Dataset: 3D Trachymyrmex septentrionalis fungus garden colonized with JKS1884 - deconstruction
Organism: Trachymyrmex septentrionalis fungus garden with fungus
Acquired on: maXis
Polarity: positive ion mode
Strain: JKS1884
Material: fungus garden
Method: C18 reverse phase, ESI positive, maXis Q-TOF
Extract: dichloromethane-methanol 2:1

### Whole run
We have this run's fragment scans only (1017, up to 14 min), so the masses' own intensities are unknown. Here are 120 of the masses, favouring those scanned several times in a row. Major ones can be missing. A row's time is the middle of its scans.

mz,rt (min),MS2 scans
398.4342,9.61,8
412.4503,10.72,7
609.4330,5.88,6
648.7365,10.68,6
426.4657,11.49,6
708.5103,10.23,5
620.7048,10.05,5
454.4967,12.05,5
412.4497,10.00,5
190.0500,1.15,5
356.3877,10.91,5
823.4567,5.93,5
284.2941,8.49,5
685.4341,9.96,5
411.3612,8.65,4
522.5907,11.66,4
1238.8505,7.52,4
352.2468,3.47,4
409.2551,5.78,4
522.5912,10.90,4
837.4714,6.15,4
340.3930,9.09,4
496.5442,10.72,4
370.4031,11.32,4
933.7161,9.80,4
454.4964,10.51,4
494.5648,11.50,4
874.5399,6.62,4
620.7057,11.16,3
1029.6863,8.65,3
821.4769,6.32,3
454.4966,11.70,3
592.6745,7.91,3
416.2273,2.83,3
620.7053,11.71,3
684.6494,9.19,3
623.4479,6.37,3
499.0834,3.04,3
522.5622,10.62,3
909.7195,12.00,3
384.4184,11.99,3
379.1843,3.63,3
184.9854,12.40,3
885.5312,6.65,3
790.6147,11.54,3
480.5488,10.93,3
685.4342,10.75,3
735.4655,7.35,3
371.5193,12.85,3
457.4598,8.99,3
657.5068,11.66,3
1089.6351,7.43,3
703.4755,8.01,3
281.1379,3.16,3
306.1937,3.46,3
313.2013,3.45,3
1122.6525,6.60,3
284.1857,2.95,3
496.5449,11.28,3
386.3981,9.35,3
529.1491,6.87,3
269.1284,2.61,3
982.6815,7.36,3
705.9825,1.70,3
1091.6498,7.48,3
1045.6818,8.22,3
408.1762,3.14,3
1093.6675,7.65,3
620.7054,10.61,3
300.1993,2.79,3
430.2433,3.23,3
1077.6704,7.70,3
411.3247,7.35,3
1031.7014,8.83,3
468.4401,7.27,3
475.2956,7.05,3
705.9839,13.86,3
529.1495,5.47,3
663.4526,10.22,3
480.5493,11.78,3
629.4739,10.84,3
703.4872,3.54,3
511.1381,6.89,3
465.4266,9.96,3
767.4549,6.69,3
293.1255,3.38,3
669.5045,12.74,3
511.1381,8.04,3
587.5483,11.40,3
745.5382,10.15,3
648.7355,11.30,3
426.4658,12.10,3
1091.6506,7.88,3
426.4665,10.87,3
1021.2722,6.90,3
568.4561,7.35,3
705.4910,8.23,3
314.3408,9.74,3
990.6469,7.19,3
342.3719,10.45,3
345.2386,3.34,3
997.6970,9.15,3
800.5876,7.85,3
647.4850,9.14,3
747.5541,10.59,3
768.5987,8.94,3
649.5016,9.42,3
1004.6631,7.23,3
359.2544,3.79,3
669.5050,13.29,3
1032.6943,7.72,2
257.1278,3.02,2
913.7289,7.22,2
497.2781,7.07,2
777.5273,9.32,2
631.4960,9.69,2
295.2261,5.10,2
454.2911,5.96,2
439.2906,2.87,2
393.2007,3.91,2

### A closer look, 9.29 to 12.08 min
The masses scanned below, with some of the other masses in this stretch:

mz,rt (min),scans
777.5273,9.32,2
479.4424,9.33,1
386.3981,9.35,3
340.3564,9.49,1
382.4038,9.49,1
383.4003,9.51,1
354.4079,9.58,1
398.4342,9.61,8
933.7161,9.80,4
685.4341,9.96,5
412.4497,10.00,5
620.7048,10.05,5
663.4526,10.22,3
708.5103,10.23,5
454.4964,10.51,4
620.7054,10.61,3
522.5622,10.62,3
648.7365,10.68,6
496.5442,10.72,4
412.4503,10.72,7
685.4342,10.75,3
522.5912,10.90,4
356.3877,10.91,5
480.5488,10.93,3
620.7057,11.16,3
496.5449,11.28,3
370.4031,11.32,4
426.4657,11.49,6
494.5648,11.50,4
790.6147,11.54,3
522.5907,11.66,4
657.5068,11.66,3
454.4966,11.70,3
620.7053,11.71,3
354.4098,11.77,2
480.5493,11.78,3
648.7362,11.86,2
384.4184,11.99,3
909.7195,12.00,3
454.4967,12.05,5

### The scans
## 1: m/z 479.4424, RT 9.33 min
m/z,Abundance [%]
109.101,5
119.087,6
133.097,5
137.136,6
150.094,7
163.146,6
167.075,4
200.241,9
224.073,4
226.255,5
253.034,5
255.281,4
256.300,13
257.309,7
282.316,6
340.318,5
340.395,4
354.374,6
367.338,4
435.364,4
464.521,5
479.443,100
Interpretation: Ion formula C29H60NaO3+; adduct and structure open. Another ion of the same compound would help confirm this.

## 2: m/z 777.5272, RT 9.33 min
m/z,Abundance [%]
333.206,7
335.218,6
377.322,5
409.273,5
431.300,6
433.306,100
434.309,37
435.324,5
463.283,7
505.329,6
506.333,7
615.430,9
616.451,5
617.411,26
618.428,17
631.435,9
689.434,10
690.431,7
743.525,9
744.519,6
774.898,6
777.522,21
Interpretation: Tentative composition C43H78KO9+. Another ion of the same compound would help confirm this.

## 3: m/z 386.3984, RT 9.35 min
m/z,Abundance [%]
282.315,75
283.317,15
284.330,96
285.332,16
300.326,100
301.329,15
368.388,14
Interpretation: Tentative composition C24H52NO2+. Another ion of the same compound would help confirm this.
Peak assignments: 282.315 = C19H40N+ | 300.326 = C19H42NO+ | 368.388 = C24H50NO+

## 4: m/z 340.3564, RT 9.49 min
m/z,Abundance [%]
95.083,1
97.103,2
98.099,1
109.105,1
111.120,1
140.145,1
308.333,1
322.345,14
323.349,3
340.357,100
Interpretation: Ion formula C22H46NO+; adduct and structure open. This scan alone may not settle the call.

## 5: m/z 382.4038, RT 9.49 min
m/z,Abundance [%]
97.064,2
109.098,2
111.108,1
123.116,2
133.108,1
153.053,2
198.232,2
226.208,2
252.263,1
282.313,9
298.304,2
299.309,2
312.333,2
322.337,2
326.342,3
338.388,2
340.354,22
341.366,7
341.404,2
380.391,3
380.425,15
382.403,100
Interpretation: Tentative composition C25H52NO+.

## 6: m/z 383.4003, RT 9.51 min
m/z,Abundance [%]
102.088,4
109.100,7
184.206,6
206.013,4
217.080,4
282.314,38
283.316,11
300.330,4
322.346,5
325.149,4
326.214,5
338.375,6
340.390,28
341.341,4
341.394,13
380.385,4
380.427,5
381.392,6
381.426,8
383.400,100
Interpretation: Tentative composition C24H51N2O+. This scan alone may not settle the call.

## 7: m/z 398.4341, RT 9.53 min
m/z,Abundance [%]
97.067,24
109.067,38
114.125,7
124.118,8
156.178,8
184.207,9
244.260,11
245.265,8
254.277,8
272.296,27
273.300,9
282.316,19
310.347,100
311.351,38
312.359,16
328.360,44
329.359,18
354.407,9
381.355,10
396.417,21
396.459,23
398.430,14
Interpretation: Tentative composition C26H56NO+. This scan alone may not settle the call.

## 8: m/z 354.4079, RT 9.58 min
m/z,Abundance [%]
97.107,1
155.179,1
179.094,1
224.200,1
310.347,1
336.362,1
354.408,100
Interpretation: Tentative composition C24H52N+.

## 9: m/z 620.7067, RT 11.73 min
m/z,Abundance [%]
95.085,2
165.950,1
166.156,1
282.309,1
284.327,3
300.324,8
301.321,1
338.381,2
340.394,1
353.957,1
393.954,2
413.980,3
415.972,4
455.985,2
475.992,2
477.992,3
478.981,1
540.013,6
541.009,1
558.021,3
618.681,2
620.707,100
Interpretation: Reads as inorganic or metal-containing ion. This scan alone may not settle the call.

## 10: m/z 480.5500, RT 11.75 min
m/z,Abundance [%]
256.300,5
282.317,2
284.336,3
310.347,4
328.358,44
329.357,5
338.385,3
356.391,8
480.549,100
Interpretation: Tentative composition C33H70N+. This scan alone may not settle the call.

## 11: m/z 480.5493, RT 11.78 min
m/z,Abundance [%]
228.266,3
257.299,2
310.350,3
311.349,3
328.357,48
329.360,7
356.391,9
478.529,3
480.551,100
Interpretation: Tentative composition C33H70N+. This scan alone may not settle the call.

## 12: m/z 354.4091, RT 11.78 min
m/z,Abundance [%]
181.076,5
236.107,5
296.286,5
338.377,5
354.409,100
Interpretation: Ion formula C24H52N+; adduct and structure open.

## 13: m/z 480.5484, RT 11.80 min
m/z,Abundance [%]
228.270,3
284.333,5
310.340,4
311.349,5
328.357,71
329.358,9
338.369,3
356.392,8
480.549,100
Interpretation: Tentative composition C33H70N+. This scan alone may not settle the call.

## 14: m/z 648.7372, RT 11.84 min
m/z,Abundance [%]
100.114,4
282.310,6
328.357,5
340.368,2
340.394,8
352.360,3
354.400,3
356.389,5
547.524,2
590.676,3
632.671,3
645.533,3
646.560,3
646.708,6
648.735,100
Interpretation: Tentative composition C45H94N+.

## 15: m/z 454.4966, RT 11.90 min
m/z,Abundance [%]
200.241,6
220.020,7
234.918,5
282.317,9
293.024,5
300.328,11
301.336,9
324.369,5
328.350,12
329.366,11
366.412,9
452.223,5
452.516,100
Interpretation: Tentative composition C30H64NO+. This scan alone may not settle the call. Much of the strong signal is not assigned to this ion.

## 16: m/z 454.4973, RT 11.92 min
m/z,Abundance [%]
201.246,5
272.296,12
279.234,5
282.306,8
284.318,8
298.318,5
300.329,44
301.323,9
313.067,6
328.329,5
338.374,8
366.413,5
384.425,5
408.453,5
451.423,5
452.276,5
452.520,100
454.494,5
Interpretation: Tentative composition C30H64NO+. This scan alone may not settle the call. Much of the strong signal is not assigned to this ion.

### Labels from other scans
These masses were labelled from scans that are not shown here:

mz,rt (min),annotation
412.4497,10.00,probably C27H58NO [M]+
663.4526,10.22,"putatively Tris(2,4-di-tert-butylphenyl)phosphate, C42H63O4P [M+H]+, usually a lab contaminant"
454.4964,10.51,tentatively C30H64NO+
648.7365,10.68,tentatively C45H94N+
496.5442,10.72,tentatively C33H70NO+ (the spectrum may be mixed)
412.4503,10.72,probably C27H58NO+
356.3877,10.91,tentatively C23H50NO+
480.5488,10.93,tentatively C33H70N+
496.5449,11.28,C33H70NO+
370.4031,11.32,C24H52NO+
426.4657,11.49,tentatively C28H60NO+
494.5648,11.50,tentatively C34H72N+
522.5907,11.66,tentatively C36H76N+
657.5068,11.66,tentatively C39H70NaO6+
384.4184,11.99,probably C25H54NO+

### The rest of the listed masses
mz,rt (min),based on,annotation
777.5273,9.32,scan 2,tentatively C43H78KO9+
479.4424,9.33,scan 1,probably C29H60NaO3+
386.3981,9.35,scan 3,tentatively C24H52NO2+
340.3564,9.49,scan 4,probably C22H46NO+
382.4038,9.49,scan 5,tentatively C25H52NO+
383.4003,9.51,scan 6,tentatively C24H51N2O+
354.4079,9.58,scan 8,tentatively C24H52N+
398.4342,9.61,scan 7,tentatively C26H56NO+
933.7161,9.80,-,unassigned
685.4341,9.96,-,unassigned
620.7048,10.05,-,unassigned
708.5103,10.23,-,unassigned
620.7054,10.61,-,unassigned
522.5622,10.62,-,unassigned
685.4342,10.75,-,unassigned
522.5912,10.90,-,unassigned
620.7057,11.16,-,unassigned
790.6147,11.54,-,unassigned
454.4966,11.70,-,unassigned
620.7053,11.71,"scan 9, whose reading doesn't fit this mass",unassigned
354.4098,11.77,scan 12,probably C24H52N+
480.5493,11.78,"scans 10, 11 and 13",tentatively C33H70N+
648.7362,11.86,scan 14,tentatively C45H94N+
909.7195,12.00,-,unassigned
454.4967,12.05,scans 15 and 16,tentatively C30H64NO+ (the spectrum may be mixed)